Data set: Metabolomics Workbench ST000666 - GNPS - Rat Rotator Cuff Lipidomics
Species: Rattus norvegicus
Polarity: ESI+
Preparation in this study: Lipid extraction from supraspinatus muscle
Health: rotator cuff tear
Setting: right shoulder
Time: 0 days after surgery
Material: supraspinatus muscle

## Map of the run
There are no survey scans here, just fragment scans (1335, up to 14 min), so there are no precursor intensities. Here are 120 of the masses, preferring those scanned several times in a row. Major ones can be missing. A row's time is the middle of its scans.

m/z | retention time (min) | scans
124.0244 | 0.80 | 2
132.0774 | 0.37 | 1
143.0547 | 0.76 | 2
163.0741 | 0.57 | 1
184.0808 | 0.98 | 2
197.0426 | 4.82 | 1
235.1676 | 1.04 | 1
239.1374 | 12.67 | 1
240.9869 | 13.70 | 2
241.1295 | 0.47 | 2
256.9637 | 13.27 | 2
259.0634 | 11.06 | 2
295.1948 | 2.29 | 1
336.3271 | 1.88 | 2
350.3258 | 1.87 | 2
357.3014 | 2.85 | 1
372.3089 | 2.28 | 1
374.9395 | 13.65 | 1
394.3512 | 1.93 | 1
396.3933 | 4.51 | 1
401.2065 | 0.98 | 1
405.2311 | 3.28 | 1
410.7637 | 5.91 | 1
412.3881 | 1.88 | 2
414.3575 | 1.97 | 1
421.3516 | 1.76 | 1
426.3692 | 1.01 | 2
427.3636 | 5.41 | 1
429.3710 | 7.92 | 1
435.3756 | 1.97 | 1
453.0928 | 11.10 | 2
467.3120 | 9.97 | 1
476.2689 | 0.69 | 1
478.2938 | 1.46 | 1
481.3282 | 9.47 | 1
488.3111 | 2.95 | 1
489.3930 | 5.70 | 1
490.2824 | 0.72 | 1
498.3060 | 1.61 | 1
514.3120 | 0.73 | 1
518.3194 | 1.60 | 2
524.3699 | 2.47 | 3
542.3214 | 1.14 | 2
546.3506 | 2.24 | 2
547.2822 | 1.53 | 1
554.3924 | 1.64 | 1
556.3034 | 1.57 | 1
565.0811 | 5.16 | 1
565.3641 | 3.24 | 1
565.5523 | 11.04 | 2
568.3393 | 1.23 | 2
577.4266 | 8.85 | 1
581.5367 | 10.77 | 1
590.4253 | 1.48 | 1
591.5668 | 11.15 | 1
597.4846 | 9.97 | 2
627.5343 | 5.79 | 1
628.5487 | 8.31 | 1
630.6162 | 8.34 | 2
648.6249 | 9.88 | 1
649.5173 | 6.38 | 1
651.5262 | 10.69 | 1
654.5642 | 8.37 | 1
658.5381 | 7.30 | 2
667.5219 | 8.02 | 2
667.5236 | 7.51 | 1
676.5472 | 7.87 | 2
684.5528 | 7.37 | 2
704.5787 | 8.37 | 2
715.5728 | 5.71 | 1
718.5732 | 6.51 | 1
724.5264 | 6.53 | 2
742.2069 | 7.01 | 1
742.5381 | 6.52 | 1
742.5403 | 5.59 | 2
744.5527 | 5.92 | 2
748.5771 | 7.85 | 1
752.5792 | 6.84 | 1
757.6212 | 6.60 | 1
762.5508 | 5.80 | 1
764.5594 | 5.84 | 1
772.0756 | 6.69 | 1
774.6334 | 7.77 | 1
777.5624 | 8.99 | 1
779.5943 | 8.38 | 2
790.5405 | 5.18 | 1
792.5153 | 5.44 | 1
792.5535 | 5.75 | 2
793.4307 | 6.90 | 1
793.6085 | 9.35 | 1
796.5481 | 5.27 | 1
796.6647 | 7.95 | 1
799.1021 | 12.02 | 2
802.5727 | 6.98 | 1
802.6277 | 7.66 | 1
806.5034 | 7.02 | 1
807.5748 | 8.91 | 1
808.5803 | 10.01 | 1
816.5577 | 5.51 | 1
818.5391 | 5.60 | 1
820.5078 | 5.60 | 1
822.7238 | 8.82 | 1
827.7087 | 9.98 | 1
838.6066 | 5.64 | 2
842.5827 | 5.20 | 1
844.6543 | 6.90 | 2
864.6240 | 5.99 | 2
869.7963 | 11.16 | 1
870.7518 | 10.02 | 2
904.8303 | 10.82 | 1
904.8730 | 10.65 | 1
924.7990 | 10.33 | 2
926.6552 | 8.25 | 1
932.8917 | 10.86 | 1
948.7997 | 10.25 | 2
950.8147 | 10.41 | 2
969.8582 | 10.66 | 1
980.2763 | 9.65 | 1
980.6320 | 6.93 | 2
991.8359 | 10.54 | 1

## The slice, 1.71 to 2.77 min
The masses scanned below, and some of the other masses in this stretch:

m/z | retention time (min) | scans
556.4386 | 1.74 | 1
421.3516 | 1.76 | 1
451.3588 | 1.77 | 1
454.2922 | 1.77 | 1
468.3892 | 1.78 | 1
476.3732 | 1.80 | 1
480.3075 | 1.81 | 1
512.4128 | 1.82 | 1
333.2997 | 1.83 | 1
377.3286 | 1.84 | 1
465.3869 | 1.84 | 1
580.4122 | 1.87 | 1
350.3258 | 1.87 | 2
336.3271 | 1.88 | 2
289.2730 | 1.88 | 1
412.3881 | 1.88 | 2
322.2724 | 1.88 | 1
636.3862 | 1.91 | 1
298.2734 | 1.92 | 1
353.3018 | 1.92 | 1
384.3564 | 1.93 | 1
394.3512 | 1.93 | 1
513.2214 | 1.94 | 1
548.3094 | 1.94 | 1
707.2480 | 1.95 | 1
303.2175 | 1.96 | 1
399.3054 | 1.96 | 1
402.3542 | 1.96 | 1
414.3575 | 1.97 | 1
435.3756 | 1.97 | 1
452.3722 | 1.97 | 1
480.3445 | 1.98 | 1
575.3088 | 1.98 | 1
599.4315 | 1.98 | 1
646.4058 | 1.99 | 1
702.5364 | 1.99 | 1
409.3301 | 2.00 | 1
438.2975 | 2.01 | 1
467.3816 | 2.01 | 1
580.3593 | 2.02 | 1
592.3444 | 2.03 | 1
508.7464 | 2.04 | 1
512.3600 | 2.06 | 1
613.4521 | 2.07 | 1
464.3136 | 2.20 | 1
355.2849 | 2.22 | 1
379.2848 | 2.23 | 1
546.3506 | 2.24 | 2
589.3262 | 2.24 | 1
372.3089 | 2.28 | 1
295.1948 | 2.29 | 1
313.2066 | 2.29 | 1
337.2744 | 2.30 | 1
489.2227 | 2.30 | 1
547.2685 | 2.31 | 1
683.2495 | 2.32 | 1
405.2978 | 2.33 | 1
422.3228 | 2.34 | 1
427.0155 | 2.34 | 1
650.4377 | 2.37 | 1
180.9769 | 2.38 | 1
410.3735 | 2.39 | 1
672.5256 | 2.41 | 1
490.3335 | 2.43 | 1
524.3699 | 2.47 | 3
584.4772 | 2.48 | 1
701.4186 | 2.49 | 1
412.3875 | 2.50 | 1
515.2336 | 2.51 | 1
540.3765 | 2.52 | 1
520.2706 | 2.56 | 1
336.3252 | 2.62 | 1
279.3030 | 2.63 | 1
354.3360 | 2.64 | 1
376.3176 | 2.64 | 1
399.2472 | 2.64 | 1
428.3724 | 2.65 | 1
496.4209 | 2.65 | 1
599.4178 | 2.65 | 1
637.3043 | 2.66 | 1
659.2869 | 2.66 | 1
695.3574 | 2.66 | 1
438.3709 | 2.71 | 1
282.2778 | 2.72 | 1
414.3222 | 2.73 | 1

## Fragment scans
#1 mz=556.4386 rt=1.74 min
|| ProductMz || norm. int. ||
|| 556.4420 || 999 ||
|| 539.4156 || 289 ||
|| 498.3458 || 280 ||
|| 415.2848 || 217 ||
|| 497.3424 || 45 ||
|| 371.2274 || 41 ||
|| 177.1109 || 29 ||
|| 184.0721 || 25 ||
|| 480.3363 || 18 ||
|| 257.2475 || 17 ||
Peaks explained: 539.4156 C28H59O9+, 371.2274 C16H35O9+, 257.2475 C16H33O2+. Likely Octaethylene glycol monododecyl ether, CCCCCCCCCCCCOCCOCCOCCOCCOCCOCCOCCOCCO or a close isomer (C28H58O9, [M+NH4]+).

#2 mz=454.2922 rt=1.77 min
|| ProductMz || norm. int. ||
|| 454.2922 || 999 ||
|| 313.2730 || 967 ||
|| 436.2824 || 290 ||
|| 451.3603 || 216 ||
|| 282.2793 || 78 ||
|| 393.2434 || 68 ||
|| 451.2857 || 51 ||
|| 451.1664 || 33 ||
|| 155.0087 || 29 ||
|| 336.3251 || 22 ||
Assigned product ions: 436.2824 C21H43NO6P+, 313.2730 C19H37O3+, 282.2793 C18H36NO+. Fragments are those of a lysophosphatidylethanolamine. Mass fits LPE 16:0, C21H44NO7P, as [M+H]+.

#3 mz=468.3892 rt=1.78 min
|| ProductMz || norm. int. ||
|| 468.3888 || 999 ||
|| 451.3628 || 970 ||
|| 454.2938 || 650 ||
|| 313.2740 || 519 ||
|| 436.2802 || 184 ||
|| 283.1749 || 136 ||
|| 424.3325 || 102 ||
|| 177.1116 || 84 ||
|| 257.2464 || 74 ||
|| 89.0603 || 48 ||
The ion is C24H54NO7+. This scan alone may not settle the call.

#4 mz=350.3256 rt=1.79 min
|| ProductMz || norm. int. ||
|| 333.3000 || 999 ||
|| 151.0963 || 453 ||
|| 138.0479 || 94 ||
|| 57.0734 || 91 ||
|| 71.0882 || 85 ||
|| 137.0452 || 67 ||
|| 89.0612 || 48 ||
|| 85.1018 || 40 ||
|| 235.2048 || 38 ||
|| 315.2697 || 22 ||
Tentative composition C19H44NO4+. This ion alone may not settle the call. Confidence 0.82.

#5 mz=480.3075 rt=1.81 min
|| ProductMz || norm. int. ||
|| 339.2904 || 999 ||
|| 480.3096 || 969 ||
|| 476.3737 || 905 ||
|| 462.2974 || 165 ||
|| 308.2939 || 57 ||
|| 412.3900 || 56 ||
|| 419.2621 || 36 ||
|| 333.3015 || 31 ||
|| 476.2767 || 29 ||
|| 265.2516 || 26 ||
Assigned ions: 462.2974 C23H45NO6P+, 339.2904 C21H39O3+. Lipid: LPE 18:1 (C23H46NO7P, [M+H]+).

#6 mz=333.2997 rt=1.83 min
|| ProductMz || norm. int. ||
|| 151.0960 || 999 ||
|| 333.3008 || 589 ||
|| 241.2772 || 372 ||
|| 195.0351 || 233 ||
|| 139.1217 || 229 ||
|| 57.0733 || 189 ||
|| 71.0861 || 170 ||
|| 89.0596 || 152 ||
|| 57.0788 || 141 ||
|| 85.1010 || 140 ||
Peaks explained: 151.0960 C6H15O4+, 71.0861 C5H11+. [M+H]+ of C19H40O4; a weak lead is 2-[2-(2-tridecoxyethoxy)ethoxy]ethanol, CCCCCCCCCCCCCOCCOCCOCCO or something close to it. Confidence 0.57.

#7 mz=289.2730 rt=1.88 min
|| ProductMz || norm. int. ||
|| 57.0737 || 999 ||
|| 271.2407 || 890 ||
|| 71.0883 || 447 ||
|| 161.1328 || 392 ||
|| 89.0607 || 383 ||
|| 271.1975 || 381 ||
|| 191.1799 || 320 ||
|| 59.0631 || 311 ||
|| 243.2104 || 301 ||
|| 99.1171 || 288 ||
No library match. No formula scored well. By mass alone: 99.1171 C7H15+, 89.0607 C4H9O2+.

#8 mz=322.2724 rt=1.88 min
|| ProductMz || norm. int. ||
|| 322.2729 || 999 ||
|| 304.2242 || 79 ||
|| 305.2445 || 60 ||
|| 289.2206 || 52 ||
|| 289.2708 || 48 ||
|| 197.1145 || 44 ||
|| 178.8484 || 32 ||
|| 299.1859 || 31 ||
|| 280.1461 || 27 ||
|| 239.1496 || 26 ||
Tentative composition C20H36NO2+.

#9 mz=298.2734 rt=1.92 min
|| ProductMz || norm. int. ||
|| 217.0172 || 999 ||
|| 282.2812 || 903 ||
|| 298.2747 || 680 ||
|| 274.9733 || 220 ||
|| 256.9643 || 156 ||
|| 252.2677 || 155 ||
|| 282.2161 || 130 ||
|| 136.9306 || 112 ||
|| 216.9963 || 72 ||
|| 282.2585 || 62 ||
Tentative composition C18H36NO2+.

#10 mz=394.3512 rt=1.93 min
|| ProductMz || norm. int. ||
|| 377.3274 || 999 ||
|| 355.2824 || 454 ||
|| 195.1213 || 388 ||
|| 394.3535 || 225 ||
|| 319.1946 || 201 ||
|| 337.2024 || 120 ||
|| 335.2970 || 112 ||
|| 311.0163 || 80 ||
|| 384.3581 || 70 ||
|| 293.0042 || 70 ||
Tentative composition C21H48NO5+.

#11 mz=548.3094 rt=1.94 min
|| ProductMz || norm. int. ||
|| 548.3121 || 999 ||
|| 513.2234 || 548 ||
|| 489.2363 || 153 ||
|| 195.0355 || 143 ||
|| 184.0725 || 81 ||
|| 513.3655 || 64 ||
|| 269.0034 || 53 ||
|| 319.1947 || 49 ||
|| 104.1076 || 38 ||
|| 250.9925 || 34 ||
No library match. No formula scored well. Mass differences fit C3H9N to 489.2363. By mass alone: 104.1076 C5H14NO+.

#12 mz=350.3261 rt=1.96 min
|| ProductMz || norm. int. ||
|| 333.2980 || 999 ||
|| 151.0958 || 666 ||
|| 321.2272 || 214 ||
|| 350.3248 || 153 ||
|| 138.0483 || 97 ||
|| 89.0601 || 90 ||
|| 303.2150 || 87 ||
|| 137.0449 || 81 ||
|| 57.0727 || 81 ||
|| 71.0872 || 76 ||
Appears at about the same time as scan 6, and together they fit one molecule, C19H40O4, as [M+H]+ there and [M+NH4]+ here. The ion is then C19H44NO4+.

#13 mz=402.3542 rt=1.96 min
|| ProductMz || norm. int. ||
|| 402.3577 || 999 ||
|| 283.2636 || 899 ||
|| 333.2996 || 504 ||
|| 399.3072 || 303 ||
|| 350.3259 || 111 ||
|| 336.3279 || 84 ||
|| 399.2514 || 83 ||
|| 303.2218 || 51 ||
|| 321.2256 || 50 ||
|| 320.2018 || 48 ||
Tentative composition C23H48NO4+. This scan alone may not settle the call. Confidence 0.80.

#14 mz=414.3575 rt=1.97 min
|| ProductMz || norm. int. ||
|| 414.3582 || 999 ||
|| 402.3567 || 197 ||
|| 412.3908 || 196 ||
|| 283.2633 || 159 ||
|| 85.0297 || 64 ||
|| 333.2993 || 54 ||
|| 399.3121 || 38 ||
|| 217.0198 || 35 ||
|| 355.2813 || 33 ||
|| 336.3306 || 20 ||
Fragment formulas: 333.2993 C19H41O4+, 283.2633 C18H35O2+. Tentative composition C24H48NO4+. Confidence 0.88. Class: Fatty Acyls.

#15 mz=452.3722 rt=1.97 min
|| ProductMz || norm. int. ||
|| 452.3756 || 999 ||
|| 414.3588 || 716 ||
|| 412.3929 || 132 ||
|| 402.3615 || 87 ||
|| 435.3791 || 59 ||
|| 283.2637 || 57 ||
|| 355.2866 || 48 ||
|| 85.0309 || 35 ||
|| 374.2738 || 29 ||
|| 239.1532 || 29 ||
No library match. Tentative formulas, best first: C27H50NO4+, score 0.65. If C27H50NO4+: fragment formulas: 414.3588 C24H48NO4+, 283.2637 C18H35O2+.

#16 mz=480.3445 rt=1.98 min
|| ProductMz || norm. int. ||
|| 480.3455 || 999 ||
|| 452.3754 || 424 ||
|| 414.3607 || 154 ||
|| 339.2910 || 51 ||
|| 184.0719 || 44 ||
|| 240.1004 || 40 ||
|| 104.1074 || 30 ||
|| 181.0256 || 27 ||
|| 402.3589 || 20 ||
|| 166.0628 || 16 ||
Fragments: 339.2910 C21H39O3+, 240.1004 C8H19NO5P+. Tentative composition C24H51NO6P+.

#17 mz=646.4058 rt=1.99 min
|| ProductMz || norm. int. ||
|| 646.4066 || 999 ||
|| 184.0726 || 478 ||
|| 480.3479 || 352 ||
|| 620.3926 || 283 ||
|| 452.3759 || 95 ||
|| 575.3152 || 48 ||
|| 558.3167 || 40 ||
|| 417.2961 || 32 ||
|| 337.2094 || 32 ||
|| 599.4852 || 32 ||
A weak lead: PS O-27:3, C33H60NO9P, [M+H]+. This scan alone may not settle the call. Confidence 0.66.

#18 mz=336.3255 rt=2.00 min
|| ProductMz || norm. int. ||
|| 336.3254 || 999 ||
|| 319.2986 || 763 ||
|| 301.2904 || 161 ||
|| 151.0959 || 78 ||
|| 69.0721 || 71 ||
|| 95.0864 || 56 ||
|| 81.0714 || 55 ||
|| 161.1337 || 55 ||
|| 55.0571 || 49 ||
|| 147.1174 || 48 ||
Fragment formulas: 319.2986 C22H39O+, 301.2904 C22H37+, 95.0864 C7H11+. Tentative composition C22H42NO+. Confidence 0.88.

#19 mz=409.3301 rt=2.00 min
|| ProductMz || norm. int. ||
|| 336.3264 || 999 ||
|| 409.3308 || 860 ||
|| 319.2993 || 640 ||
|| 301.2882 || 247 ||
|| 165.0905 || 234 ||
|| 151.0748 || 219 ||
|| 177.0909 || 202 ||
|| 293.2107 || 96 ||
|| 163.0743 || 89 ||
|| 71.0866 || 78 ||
Fragments: 319.2993 C22H39O+, 301.2882 C22H37+, 293.2107 C18H29O3+, 177.0909 C11H13O2+, 165.0905 C10H13O2+, 151.0748 C9H11O2+. Tentative composition C25H45O4+. Confidence 0.54.

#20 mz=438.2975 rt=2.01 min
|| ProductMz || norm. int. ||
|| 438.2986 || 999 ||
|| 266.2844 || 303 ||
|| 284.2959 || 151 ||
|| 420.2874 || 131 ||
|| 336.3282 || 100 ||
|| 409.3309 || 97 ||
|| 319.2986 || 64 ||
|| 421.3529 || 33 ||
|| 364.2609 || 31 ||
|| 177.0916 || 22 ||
Probably LPE O-16:1, C21H44NO6P, as [M+H]+. Confidence 0.87.

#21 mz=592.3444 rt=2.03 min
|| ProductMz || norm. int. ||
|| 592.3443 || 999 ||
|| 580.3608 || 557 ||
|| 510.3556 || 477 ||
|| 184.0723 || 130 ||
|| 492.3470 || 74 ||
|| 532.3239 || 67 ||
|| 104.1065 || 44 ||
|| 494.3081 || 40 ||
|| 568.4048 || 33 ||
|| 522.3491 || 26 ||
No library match. No formula scored well. Mass differences fit C2H4O2 to 532.3239. By mass alone: 104.1065 C5H14NO+.

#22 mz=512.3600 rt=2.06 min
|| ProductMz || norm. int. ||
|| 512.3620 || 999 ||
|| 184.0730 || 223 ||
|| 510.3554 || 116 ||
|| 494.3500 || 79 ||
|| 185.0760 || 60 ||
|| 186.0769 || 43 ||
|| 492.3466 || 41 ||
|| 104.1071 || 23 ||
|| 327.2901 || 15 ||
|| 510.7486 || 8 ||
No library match. No formula scored well. Mass differences fit H2O to 494.3500. By mass alone: 104.1071 C5H14NO+.

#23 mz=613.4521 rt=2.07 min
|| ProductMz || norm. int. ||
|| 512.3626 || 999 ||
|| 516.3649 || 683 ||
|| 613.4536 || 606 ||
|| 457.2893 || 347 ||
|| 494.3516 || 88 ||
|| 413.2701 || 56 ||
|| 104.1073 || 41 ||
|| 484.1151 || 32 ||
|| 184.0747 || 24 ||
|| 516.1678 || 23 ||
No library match. Tentative formulas, best first: C32H61N4O7+, score 0.09.

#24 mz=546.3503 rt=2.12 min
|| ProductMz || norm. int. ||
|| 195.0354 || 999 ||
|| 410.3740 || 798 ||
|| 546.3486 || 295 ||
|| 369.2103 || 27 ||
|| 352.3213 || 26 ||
Tentative composition C26H54NNaO7P+. This scan alone may not settle the call.

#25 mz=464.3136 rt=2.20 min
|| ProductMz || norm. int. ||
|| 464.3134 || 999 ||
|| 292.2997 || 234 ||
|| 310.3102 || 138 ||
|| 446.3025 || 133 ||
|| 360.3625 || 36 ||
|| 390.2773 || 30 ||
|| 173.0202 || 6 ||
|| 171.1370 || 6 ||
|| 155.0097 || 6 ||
Lipid LPE O-18:2 (C23H46NO6P, [M+H]+); chains and positions are not fixed. Confidence 0.95.

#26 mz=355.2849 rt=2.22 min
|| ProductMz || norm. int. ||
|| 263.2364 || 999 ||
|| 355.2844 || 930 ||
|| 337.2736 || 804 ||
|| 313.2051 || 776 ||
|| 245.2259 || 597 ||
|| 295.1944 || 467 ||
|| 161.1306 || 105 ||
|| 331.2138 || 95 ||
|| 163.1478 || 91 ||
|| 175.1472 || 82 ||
Fragments: 337.2736 C21H37O3+, 263.2364 C18H31O+, 245.2259 C18H29+, 163.1478 C12H19+. Ion C21H39O4+, likely [M+H]+ of C21H38O4; structure open. Confidence 0.90. Class: Fatty Acyls.

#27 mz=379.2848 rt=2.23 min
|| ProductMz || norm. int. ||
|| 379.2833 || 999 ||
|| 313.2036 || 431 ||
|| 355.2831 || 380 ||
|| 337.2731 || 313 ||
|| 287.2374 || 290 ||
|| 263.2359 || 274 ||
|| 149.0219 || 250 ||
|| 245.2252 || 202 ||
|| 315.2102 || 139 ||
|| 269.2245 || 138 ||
Tentative composition C23H39O4+. This scan alone may not settle the call.

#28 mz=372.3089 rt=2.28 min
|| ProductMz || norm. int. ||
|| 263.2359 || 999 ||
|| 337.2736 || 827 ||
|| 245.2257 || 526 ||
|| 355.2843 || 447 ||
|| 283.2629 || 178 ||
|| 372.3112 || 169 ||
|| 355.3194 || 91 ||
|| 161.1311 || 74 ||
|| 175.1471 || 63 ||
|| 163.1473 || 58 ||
Comes out with scan 26, and together they fit one molecule, C21H38O4, as [M+H]+ there and [M+NH4]+ here. That would make the ion C21H42NO4+.

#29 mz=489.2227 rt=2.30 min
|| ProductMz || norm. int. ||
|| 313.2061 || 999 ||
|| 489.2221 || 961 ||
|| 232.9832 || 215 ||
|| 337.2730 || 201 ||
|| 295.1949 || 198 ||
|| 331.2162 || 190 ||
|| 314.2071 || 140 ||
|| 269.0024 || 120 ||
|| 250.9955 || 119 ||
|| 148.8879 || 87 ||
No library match. Tentative formulas, best first: C26H37N2O3S2+, score 0.12.

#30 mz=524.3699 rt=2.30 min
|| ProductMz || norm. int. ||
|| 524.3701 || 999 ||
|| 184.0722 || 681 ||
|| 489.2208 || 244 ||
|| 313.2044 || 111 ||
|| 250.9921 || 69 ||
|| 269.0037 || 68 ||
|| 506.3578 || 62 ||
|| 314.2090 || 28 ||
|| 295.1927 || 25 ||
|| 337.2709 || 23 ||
[M+H]+ of LPC 18:0, C26H54NO7P (rule-based lipid annotation).

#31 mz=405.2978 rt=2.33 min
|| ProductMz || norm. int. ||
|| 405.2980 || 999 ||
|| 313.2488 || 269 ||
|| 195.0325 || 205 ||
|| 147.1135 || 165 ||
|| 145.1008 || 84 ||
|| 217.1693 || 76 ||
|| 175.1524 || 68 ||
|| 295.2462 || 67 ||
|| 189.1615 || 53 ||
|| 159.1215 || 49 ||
Tentative composition C25H41O4+. This scan alone may not settle the call.

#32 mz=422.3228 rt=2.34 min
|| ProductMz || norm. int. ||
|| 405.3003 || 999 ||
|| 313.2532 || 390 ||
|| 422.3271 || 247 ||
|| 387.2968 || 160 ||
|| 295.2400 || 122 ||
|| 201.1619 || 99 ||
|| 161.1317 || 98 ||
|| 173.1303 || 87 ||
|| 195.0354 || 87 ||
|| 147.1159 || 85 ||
Assigned product ions: 405.3003 C25H41O4+, 313.2532 C22H33O+. Ion C25H44NO4+, likely [M+NH4]+ of C25H40O4; structure open. Confidence 0.95. Class: Glycerolipids.

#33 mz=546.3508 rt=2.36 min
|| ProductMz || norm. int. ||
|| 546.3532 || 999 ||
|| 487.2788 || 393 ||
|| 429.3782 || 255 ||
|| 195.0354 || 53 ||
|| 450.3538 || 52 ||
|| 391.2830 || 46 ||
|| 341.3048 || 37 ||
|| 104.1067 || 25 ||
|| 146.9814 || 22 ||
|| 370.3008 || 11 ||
Fragment formulas: 487.2788 C23H45NaO7P+, 450.3538 C25H49NNaO4+, 341.3048 C21H41O3+. Ion C26H54NNaO7P+, likely [M+Na]+ of C26H54NO7P; structure open. Confidence 0.94. Class: Glycerophospholipids.

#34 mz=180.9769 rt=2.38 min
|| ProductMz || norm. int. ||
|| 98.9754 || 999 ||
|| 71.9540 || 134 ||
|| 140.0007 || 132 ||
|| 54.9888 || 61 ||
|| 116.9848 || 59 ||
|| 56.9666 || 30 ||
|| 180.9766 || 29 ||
Likely inorganic or metal-containing ion. Confidence 0.80.

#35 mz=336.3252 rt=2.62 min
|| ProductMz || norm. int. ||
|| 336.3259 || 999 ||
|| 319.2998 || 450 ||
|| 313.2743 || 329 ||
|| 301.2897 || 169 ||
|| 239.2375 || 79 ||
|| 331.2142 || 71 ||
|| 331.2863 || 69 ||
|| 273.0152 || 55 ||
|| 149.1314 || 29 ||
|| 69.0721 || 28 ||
Peaks explained: 319.2998 C22H39O+, 301.2897 C22H37+. The ion is C22H42NO+. Confidence 0.94.

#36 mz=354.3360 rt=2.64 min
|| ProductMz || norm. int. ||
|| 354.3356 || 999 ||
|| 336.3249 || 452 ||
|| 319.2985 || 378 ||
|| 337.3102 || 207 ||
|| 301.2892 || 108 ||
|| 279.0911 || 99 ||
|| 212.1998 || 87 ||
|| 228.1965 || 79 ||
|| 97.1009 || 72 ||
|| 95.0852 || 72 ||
Fragment formulas: 336.3249 C22H42NO+, 319.2985 C22H39O+. The ion is C22H44NO2+. Confidence 1.00.

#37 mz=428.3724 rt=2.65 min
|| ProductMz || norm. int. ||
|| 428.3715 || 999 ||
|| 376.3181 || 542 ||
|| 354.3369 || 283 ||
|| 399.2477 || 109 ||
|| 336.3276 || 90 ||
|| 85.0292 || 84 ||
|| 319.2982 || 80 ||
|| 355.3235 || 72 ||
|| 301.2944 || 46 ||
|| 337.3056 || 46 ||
Assigned product ions: 354.3369 C22H44NO2+, 336.3276 C22H42NO+. Tentative composition C25H50NO4+.

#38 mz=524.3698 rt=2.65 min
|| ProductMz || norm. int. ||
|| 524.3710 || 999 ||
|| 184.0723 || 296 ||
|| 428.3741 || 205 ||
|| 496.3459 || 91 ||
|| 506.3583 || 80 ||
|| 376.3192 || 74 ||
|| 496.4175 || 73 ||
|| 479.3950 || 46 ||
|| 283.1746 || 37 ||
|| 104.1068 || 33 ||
Fragments: 506.3583 C26H53NO6P+, 428.3741 C25H50NO4+, 104.1068 C5H14NO+. lysophosphatidylcholine; LPC 18:0; C26H54NO7P; [M+H]+.

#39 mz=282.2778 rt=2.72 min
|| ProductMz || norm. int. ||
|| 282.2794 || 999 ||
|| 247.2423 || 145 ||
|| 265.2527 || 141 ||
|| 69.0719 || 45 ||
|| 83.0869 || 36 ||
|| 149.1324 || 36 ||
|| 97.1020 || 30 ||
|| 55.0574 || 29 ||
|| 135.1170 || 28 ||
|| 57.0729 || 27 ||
Fragments: 265.2527 C18H33O+, 247.2423 C18H31+, 149.1324 C11H17+. The ion is C18H36NO+. Confidence 1.00. Class: Fatty Acyls.

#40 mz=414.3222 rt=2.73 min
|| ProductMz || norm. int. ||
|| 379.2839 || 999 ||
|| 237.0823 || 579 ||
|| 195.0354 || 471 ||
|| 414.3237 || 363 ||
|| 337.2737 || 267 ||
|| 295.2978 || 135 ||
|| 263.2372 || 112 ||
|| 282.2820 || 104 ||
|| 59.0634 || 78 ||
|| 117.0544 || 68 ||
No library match. No formula scored well. Mass differences fit C5H8O4 to 282.2820. By mass alone: 117.0544 C5H9O3+.

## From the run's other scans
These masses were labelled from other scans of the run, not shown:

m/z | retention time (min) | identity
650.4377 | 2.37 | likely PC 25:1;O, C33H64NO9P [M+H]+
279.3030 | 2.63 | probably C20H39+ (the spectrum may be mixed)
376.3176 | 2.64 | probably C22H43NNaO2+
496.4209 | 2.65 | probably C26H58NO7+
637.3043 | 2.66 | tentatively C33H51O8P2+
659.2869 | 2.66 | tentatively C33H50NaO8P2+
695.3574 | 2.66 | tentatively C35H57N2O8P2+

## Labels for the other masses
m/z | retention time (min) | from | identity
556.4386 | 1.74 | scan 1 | likely Octaethylene glycol monododecyl ether or an isomer, C28H58O9 [M+NH4]+, usually a lab contaminant
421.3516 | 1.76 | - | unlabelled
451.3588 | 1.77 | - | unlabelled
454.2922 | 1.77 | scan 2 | LPE 16:0, C21H44NO7P [M+H]+
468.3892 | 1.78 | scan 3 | probably C24H54NO7+
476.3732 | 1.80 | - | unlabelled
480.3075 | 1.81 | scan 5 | LPE 18:1, C23H46NO7P [M+H]+
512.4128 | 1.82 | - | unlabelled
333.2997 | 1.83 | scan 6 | tentatively 2-[2-(2-tridecoxyethoxy)ethoxy]ethanol or an isomer, C19H40O4 [M+H]+, usually a lab contaminant
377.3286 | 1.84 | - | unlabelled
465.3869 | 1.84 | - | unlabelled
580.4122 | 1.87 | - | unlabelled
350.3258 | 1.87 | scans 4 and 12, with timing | probably [M+NH4]+ of the molecule that gives 333.2997 (tentatively 2-[2-(2-tridecoxyethoxy)ethoxy]ethanol or an isomer), usually a lab contaminant
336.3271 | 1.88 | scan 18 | tentatively C22H42NO+
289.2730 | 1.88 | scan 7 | unlabelled
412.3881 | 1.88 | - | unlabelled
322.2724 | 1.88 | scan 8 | tentatively C20H36NO2+
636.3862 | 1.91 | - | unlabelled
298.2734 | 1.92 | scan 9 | tentatively C18H36NO2+
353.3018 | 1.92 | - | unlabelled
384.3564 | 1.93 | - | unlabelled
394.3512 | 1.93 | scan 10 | tentatively C21H48NO5+
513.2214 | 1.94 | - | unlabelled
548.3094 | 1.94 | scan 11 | unlabelled
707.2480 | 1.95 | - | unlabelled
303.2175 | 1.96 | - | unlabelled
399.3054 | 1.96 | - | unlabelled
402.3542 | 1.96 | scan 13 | tentatively C23H48NO4+
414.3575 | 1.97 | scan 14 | tentatively C24H48NO4+
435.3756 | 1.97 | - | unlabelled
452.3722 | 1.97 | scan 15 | unlabelled
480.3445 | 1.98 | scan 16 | tentatively C24H51NO6P+
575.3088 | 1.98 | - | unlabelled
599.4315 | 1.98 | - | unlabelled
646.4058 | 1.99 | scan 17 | tentatively PS O-27:3, C33H60NO9P [M+H]+
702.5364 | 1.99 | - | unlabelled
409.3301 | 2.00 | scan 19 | tentatively C25H45O4+
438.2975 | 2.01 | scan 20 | likely LPE O-16:1, C21H44NO6P [M+H]+
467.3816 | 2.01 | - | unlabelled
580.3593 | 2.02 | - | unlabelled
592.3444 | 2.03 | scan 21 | unlabelled
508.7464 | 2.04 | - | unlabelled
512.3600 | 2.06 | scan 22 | unlabelled
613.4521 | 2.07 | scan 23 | unlabelled
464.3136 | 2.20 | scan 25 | LPE O-18:2, C23H46NO6P [M+H]+
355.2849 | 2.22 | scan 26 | probably C21H38O4 [M+H]+
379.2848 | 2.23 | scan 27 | tentatively C23H39O4+
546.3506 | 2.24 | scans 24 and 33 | probably C26H54NO7P [M+Na]+
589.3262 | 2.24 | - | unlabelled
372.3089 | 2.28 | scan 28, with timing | probably [M+NH4]+ of the molecule that gives 355.2849 (C21H38O4)
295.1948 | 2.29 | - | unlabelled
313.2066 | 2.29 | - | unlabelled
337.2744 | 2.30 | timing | probably [M+H-H2O]+ of the molecule that gives 355.2849 (C21H38O4)
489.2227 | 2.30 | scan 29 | unlabelled
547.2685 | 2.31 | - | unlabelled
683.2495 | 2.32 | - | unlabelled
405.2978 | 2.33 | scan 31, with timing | probably [M+H]+ of the molecule that gives 422.3228 (C25H40O4)
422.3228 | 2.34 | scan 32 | probably C25H40O4 [M+NH4]+
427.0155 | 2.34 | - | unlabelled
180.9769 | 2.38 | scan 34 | probably an inorganic or metal-containing ion
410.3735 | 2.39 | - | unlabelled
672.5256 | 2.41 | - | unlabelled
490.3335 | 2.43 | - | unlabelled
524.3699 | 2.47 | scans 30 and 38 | LPC 18:0, C26H54NO7P [M+H]+
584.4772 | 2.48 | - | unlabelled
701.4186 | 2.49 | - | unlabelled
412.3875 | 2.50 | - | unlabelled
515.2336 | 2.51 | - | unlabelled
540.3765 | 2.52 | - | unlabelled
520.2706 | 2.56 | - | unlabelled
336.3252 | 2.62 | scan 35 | C22H42NO+
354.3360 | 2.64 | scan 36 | C22H44NO2+
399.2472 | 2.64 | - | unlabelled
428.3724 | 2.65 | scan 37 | tentatively C25H50NO4+
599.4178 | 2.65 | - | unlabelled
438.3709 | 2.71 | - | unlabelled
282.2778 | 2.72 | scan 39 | C18H36NO+
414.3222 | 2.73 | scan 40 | unlabelled

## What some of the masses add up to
- At 1.83 min, 2 masses probably come from one molecule, tentatively 2-[2-(2-tridecoxyethoxy)ethoxy]ethanol or an isomer (C19H40O4), usually a lab contaminant: 333.2997 [M+H]+ and 350.3258 [M+NH4]+.
- At 2.22 min, 3 masses probably come from one molecule, C21H38O4: 355.2849 [M+H]+, 372.3089 [M+NH4]+ and 337.2744 [M+H-H2O]+.
- At 2.34 min, 2 masses probably come from one molecule, C25H40O4: 422.3228 [M+NH4]+ and 405.2978 [M+H]+.